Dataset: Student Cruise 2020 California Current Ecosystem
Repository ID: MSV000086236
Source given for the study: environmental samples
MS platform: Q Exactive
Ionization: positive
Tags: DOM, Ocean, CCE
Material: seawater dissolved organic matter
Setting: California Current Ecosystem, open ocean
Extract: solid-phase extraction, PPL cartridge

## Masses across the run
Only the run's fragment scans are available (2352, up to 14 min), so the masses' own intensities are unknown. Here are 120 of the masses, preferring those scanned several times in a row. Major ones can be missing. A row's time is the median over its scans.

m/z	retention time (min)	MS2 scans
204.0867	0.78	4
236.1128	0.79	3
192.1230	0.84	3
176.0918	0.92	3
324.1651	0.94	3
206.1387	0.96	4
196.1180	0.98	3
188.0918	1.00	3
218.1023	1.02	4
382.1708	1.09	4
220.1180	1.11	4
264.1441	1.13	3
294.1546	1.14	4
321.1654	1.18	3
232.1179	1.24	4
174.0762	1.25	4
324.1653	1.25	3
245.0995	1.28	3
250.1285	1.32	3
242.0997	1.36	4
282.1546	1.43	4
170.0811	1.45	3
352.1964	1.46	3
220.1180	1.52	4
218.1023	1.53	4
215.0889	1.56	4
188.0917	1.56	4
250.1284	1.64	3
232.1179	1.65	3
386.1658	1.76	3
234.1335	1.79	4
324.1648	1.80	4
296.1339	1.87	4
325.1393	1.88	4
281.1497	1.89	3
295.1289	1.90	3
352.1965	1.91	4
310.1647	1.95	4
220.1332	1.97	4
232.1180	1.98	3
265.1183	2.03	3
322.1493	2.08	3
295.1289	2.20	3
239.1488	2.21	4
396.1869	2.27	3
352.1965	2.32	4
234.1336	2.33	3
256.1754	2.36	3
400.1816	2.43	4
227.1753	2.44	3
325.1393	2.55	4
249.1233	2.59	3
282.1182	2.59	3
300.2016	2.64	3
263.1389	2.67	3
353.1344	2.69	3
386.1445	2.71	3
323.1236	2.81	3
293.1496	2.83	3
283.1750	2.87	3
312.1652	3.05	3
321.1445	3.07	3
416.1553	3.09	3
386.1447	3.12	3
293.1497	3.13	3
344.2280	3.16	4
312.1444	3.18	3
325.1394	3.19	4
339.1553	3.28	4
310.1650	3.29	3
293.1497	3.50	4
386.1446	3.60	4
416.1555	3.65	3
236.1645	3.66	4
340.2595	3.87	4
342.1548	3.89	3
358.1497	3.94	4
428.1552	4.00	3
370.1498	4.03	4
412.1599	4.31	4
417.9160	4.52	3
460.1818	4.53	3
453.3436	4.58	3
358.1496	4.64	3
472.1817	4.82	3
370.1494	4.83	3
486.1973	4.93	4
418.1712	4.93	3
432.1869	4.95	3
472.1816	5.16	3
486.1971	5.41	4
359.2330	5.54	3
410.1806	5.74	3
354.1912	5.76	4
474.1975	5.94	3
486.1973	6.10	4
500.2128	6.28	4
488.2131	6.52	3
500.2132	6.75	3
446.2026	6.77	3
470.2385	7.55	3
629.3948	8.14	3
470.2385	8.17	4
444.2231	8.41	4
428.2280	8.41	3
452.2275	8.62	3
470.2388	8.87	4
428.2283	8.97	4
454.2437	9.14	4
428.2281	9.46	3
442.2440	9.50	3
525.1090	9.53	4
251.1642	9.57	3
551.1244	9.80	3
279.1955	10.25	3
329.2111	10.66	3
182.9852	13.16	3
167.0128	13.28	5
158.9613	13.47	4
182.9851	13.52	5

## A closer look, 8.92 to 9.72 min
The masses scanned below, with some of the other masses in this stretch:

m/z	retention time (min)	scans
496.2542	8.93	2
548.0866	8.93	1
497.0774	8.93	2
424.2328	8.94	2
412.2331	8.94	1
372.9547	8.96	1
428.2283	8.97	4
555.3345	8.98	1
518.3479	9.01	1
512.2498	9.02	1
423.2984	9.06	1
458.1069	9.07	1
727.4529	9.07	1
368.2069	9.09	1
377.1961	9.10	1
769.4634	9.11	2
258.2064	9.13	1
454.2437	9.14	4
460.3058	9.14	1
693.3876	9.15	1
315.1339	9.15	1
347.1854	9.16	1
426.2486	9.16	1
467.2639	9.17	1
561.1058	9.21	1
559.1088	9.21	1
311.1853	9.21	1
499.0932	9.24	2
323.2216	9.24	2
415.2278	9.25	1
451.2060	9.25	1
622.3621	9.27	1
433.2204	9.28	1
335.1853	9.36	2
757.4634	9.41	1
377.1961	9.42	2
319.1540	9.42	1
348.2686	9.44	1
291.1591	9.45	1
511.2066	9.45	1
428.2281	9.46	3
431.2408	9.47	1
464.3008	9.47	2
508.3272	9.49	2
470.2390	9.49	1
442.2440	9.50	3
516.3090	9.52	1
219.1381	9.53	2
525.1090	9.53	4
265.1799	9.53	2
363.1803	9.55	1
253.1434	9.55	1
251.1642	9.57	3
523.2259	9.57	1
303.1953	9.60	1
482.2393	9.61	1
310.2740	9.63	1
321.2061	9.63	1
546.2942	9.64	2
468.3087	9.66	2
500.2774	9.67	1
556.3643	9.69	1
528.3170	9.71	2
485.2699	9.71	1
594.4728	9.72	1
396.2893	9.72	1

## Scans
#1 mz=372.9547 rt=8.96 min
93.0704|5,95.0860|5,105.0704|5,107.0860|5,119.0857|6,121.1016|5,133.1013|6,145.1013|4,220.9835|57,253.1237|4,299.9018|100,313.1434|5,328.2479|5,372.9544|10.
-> Ion C13H15Br2N2O+, likely [M+H]+ of C13H14Br2N2O; structure open. Likely class: Indoles and derivatives.
Fragment ions:
  m/z 372.9544 precursor
  m/z 299.9018 C10H8Br2N+ (loss of C3H7NO)
  m/z 220.9835 C10H8BrN+•
  m/z 145.1013 C11H13+
  m/z 133.1013 C10H13+
  m/z 121.1016 C9H13+
  m/z 119.0857 C9H11+
  m/z 107.0860 C8H11+
  m/z 105.0704 C8H9+
  m/z 95.0860 C7H11+
  m/z 93.0704 C7H9+

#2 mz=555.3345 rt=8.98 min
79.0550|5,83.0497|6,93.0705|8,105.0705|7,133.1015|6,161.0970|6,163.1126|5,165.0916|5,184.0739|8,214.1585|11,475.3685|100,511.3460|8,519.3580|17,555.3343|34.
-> Neutral losses: HPO3 to 475.3685. Fragments with one fitting formula: 163.1126 C11H15O+, 133.1015 C10H13+, 105.0705 C8H9+, 93.0705 C7H9+, 83.0497 C5H7O+, 79.0550 C6H7+. No confident formula. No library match.

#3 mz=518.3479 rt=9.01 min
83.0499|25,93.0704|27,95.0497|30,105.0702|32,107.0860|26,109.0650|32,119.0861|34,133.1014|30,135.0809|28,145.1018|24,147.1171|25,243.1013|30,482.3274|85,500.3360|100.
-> Neutral losses: 2 H2O to 482.3274. Fragments with one fitting formula: 147.1171 C11H15+, 145.1018 C11H13+, 135.0809 C9H11O+, 133.1014 C10H13+, 119.0861 C9H11+, 109.0650 C7H9O+, 107.0860 C8H11+, 105.0702 C8H9+, 95.0497 C6H7O+, 93.0704 C7H9+, 83.0499 C5H7O+. No confident formula. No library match.

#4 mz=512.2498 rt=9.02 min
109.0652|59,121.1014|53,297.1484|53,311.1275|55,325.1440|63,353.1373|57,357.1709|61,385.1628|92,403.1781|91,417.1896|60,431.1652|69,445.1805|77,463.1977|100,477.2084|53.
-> Ion C25H38NO10+, likely [M+NH4]+ of C25H34O10; structure open.
Fragment ions:
  m/z 463.1977 C24H31O9+
  m/z 403.1781 C22H27O7+
  m/z 121.1014 C9H13+
  m/z 109.0652 C7H9O+

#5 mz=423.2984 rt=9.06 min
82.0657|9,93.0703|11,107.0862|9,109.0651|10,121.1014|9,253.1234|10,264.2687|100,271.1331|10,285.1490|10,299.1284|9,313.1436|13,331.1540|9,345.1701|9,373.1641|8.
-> Likely Sphingosyl PE (d18:1), CCCCCCCCCCCCCC=CC(O)C(N)COP(=O)(O)OCCN or a close isomer (C20H43N2O5P, [M+H]+).
Fragment ions:
  m/z 264.2687 C18H34N+
  m/z 121.1014 C9H13+
  m/z 109.0651 C7H9O+
  m/z 107.0862 C8H11+
  m/z 93.0703 C7H9+
  m/z 82.0657 C5H8N+

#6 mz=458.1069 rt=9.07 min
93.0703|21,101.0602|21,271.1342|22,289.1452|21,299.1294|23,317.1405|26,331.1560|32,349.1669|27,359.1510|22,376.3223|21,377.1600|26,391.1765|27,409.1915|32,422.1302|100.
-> Fragments with one fitting formula: 101.0602 C5H9O2+, 93.0703 C7H9+. No confident formula. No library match.

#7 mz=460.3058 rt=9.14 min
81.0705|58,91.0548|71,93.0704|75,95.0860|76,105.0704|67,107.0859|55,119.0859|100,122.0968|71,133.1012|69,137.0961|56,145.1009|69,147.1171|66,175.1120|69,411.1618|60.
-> The ion is C27H42NO5+.
Fragment ions:
  m/z 175.1120 C12H15O+
  m/z 147.1171 C11H15+
  m/z 145.1009 C11H13+
  m/z 137.0961 C9H13O+
  m/z 133.1012 C10H13+
  m/z 119.0859 C9H11+
  m/z 107.0859 C8H11+
  m/z 105.0704 C8H9+
  m/z 95.0860 C7H11+
  m/z 93.0704 C7H9+
  m/z 91.0548 C7H7+
  m/z 81.0705 C6H9+

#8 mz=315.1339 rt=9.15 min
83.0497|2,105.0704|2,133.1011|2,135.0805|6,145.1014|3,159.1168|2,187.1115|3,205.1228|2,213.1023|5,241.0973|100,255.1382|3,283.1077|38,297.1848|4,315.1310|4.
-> Ion C17H19N2O4+, likely [M+H]+ of C17H18N2O4; structure open.
Fragment ions:
  m/z 283.1077 C16H15N2O3+ (loss of CH4O)
  m/z 241.0973 C14H13N2O2+ (loss of C3H6O2)
  m/z 213.1023 C13H13N2O+
  m/z 135.0805 C9H11O+

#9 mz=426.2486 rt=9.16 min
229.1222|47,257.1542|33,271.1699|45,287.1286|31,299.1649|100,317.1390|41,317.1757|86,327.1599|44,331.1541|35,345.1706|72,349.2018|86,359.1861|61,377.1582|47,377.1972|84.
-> Ion C22H36NO7+, likely [M+NH4]+ of C22H32O7; structure open.
Fragment ions:
  m/z 377.1972 C21H29O6+
  m/z 359.1861 C21H27O5+
  m/z 349.2018 C20H29O5+ (loss of C2H7NO2)
  m/z 345.1706 C20H25O5+
  m/z 331.1541 C19H23O5+
  m/z 327.1599 C20H23O4+
  m/z 317.1757 C19H25O4+
  m/z 299.1649 C19H23O3+
  m/z 229.1222 C15H17O2+

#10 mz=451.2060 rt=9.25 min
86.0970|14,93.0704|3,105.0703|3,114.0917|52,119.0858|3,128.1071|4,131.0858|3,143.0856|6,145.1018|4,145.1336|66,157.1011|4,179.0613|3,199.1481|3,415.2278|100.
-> Fragments with one fitting formula: 143.0856 C11H11+, 114.0917 C6H12NO+, 86.0970 C5H12N+. No confident formula. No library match.

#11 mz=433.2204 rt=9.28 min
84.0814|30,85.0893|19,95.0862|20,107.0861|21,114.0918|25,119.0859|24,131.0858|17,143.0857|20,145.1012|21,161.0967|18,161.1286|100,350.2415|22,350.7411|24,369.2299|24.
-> Fragments with one fitting formula: 145.1012 C11H13+, 143.0857 C11H11+, 131.0858 C10H11+, 119.0859 C9H11+, 114.0918 C6H12NO+, 107.0861 C8H11+, 95.0862 C7H11+, 84.0814 C5H10N+. Commonly read as 84.0814 (lysine or pipecolate immonium), though other structures fit. No confident formula. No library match.

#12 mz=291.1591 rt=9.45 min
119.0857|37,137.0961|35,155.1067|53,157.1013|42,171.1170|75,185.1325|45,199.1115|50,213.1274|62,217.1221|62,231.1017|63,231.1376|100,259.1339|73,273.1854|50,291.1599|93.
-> The ion is C17H23O4+.
Fragment ions:
  m/z 291.1599 precursor
  m/z 259.1339 C16H19O3+ (loss of CH4O)
  m/z 231.1017 C14H15O3+ (loss of C3H8O)
  m/z 217.1221 C14H17O2+ (loss of C3H6O2)
  m/z 213.1274 C15H17O+ (loss of C2H6O3)
  m/z 199.1115 C14H15O+ (loss of C3H8O3)
  m/z 185.1325 C14H17+
  m/z 171.1170 C13H15+
  m/z 157.1013 C12H13+
  m/z 155.1067 C9H15O2+
  m/z 137.0961 C9H13O+
  m/z 119.0857 C9H11+

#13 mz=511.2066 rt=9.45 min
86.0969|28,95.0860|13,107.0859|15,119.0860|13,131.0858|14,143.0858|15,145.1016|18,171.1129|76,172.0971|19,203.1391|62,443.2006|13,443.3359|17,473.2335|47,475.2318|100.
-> Neutral losses: HCl to 475.2318. Fragments with one fitting formula: 145.1016 C11H13+, 143.0858 C11H11+, 131.0858 C10H11+, 119.0860 C9H11+, 107.0859 C8H11+, 95.0860 C7H11+, 86.0969 C5H12N+. Commonly read as 86.0969 (leucine or isoleucine immonium), though other structures fit. No confident formula. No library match.

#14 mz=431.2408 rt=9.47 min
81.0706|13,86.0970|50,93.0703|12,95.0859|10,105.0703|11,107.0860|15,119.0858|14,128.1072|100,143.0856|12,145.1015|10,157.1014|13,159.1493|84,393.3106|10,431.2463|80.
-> Fragments with one fitting formula: 157.1014 C12H13+, 145.1015 C11H13+, 143.0856 C11H11+, 128.1072 C7H14NO+, 119.0858 C9H11+, 107.0860 C8H11+, 105.0703 C8H9+, 95.0859 C7H11+, 93.0703 C7H9+, 86.0970 C5H12N+, 81.0706 C6H9+. Commonly read as 86.0970 (leucine or isoleucine immonium), though other structures fit. No confident formula. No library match.

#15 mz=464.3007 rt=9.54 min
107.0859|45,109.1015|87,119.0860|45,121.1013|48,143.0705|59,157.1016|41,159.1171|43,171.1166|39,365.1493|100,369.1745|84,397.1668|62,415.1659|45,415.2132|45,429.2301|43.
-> Tentative composition C26H42NO6+.
Fragment ions:
  m/z 171.1166 C13H15+
  m/z 159.1171 C12H15+
  m/z 157.1016 C12H13+
  m/z 143.0705 C7H11O3+
  m/z 121.1013 C9H13+
  m/z 119.0860 C9H11+
  m/z 109.1015 C8H13+
  m/z 107.0859 C8H11+

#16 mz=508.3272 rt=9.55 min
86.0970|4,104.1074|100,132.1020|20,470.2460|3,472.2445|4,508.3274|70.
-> Likely CCC=CCC=CCC=CCC=CCC=CCC(=O)OCC(O)COC(OCC[N+](C)(C)C)C(=O)[O-] or a close isomer (C28H45NO7, [M+H]+).
Fragment ions:
  m/z 508.3274 precursor
  m/z 132.1020 C6H14NO2+
  m/z 104.1074 C5H14NO+

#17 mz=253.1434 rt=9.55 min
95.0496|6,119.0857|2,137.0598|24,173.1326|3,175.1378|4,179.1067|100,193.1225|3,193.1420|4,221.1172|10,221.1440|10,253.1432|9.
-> Ion C14H21O4+, likely [M+H]+ of C14H20O4; structure open.
Fragment ions:
  m/z 253.1432 precursor
  m/z 221.1172 C13H17O3+ (loss of CH4O)
  m/z 179.1067 C11H15O2+ (loss of C3H6O2)
  m/z 137.0598 C8H9O2+
  m/z 95.0496 C6H7O+

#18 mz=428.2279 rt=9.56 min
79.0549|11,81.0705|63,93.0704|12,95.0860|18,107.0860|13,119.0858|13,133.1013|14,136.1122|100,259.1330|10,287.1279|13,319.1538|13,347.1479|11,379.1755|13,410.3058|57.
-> Tentative composition C21H34NO8+.
Fragment ions:
  m/z 379.1755 C20H27O7+
  m/z 133.1013 C10H13+
  m/z 119.0858 C9H11+
  m/z 107.0860 C8H11+
  m/z 95.0860 C7H11+
  m/z 93.0704 C7H9+
  m/z 81.0705 C6H9+
  m/z 79.0549 C6H7+

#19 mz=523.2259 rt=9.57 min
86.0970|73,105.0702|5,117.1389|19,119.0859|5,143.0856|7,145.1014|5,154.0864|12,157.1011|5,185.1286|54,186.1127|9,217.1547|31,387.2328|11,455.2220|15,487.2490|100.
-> Fragments with one fitting formula: 154.0864 C8H12NO2+, 143.0856 C11H11+, 117.1389 C6H17N2+, 105.0702 C8H9+, 86.0970 C5H12N+. Commonly read as 86.0970 (leucine or isoleucine immonium), though other structures fit. No confident formula. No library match.

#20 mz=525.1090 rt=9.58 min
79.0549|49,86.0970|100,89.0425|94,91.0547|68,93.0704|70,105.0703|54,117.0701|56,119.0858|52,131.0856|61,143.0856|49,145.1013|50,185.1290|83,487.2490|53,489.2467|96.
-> Fragments with one fitting formula: 145.1013 C11H13+, 143.0856 C11H11+, 131.0856 C10H11+, 119.0858 C9H11+, 117.0701 C9H9+, 105.0703 C8H9+, 93.0704 C7H9+, 91.0547 C7H7+, 86.0970 C5H12N+, 79.0549 C6H7+. Commonly read as 91.0547 (benzyl or tropylium), 86.0970 (leucine or isoleucine immonium), though other structures fit. No confident formula. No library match.

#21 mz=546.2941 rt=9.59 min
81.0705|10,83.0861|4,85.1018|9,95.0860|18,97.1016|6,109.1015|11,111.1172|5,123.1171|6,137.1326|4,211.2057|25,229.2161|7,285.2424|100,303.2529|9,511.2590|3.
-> A weak lead: SQMG 14:0, C23H44O11S, [M+NH4]+.
Fragment ions:
  m/z 285.2424 C17H33O3+
  m/z 229.2161 C14H29O2+
  m/z 211.2057 C14H27O+
  m/z 137.1326 C10H17+
  m/z 123.1171 C9H15+
  m/z 111.1172 C8H15+
  m/z 109.1015 C8H13+
  m/z 97.1016 C7H13+
  m/z 95.0860 C7H11+
  m/z 85.1018 C6H13+
  m/z 81.0705 C6H9+

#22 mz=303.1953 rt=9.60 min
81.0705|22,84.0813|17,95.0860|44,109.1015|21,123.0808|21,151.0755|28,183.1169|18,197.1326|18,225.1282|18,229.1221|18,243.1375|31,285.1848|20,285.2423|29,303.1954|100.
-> Neutral losses: H2O to 285.1848. Fragments with one fitting formula: 123.0808 C8H11O+, 109.1015 C8H13+, 95.0860 C7H11+, 84.0813 C5H10N+, 81.0705 C6H9+. Commonly read as 84.0813 (lysine or pipecolate immonium), though other structures fit. No confident formula. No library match.

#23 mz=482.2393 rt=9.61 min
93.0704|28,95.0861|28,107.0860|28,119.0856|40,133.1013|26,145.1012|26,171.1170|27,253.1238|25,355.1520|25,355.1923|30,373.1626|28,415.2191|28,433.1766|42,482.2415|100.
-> Ion C24H36NO9+, likely [M+NH4]+ of C24H32O9; structure open. This scan alone may not settle the call.
Fragment ions:
  m/z 482.2415 precursor
  m/z 355.1923 C22H27O4+
  m/z 253.1238 C17H17O2+
  m/z 171.1170 C13H15+
  m/z 145.1012 C11H13+
  m/z 133.1013 C10H13+
  m/z 119.0856 C9H11+
  m/z 107.0860 C8H11+
  m/z 95.0861 C7H11+
  m/z 93.0704 C7H9+

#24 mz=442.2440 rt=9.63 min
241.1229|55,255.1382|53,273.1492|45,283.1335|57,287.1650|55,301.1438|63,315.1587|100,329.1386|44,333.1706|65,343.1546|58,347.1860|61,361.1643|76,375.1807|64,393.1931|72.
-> Ion C22H36NO8+, likely [M+NH4]+ of C22H32O8; structure open.
Fragment ions:
  m/z 393.1931 C21H29O7+
  m/z 375.1807 C21H27O6+
  m/z 347.1860 C20H27O5+
  m/z 343.1546 C20H23O5+
  m/z 333.1706 C19H25O5+
  m/z 329.1386 C19H21O5+
  m/z 241.1229 C16H17O2+

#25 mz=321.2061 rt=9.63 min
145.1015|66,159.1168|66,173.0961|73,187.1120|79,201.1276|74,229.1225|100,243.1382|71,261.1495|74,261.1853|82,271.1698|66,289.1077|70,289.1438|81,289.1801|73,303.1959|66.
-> The ion is C19H29O4+.
Fragment ions:
  m/z 303.1959 C19H27O3+ (loss of H2O)
  m/z 289.1801 C18H25O3+ (loss of CH4O)
  m/z 271.1698 C18H23O2+
  m/z 261.1853 C17H25O2+ (loss of C2H4O2)
  m/z 261.1495 C16H21O3+ (loss of C3H8O)
  m/z 243.1382 C16H19O2+
  m/z 201.1276 C14H17O+
  m/z 187.1120 C13H15O+
  m/z 173.0961 C12H13O+
  m/z 159.1168 C12H15+
  m/z 145.1015 C11H13+

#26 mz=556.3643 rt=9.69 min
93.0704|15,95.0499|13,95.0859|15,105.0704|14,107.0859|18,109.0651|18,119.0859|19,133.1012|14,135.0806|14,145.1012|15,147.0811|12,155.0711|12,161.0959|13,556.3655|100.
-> Tentative composition C33H50NO6+. This scan alone may not settle the call.
Fragment ions:
  m/z 556.3655 precursor
  m/z 161.0959 C11H13O+
  m/z 155.0711 C8H11O3+
  m/z 147.0811 C10H11O+
  m/z 145.1012 C11H13+
  m/z 135.0806 C9H11O+
  m/z 133.1012 C10H13+
  m/z 119.0859 C9H11+
  m/z 109.0651 C7H9O+
  m/z 107.0859 C8H11+
  m/z 105.0704 C8H9+
  m/z 95.0859 C7H11+
  m/z 95.0499 C6H7O+
  m/z 93.0704 C7H9+

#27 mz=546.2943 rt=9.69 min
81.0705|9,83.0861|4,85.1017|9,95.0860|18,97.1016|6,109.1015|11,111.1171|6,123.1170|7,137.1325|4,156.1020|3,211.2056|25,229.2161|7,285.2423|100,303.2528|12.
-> A weak lead: SQMG 14:0, C23H44O11S, [M+NH4]+.
Fragment ions:
  m/z 285.2423 C17H33O3+
  m/z 229.2161 C14H29O2+
  m/z 211.2056 C14H27O+
  m/z 137.1325 C10H17+
  m/z 123.1170 C9H15+
  m/z 111.1171 C8H15+
  m/z 109.1015 C8H13+
  m/z 97.1016 C7H13+
  m/z 95.0860 C7H11+
  m/z 85.1017 C6H13+
  m/z 83.0861 C6H11+
  m/z 81.0705 C6H9+

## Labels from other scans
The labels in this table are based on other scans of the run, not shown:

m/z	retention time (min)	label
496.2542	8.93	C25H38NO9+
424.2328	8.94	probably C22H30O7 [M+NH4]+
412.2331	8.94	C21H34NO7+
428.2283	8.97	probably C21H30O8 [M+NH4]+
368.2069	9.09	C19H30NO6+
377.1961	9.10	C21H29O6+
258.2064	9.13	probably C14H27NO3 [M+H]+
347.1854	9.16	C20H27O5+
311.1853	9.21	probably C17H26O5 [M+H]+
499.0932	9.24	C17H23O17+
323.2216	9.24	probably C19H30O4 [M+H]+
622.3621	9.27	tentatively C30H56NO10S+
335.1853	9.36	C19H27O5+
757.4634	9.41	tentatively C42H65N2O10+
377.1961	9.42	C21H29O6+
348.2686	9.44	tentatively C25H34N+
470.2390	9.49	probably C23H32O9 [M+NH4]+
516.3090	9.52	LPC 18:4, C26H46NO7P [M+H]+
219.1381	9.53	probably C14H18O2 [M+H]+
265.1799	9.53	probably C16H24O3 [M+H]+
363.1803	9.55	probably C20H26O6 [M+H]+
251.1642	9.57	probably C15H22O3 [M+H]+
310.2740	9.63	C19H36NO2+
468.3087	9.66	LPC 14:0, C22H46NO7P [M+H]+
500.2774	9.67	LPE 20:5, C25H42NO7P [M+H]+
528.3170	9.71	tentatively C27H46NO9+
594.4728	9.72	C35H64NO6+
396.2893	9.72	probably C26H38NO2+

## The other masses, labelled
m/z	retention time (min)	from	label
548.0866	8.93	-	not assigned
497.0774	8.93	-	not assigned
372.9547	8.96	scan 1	probably C13H14Br2N2O [M+H]+
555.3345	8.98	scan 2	not assigned
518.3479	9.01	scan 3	not assigned
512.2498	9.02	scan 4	probably C25H34O10 [M+NH4]+
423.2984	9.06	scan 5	likely Sphingosyl PE (d18:1) or an isomer, C20H43N2O5P [M+H]+
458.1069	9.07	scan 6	not assigned
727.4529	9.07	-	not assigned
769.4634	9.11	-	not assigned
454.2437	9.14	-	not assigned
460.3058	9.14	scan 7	C27H42NO5+
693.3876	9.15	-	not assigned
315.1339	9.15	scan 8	probably C17H18N2O4 [M+H]+
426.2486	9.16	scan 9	probably C22H32O7 [M+NH4]+
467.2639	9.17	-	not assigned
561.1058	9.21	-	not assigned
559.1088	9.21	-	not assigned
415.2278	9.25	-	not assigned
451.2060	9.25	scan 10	not assigned
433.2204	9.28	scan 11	not assigned
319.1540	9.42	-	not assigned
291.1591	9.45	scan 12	C17H23O4+
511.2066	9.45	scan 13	not assigned
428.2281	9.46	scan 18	tentatively C21H34NO8+
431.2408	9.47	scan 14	not assigned
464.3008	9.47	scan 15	tentatively C26H42NO6+
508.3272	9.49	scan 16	likely CCC=CCC=CCC=CCC=CCC=CCC(=O)OCC(O)COC(OCC[N+](C)(C)C)C(=O)[O-] or an isomer, C28H45NO7 [M+H]+
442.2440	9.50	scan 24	probably C22H32O8 [M+NH4]+
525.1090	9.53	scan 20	not assigned
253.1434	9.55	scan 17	probably C14H20O4 [M+H]+
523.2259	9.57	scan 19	not assigned
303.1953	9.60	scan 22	not assigned
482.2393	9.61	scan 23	probably C24H32O9 [M+NH4]+
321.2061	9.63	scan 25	C19H29O4+
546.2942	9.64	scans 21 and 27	tentatively SQMG 14:0, C23H44O11S [M+NH4]+
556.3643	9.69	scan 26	tentatively C33H50NO6+
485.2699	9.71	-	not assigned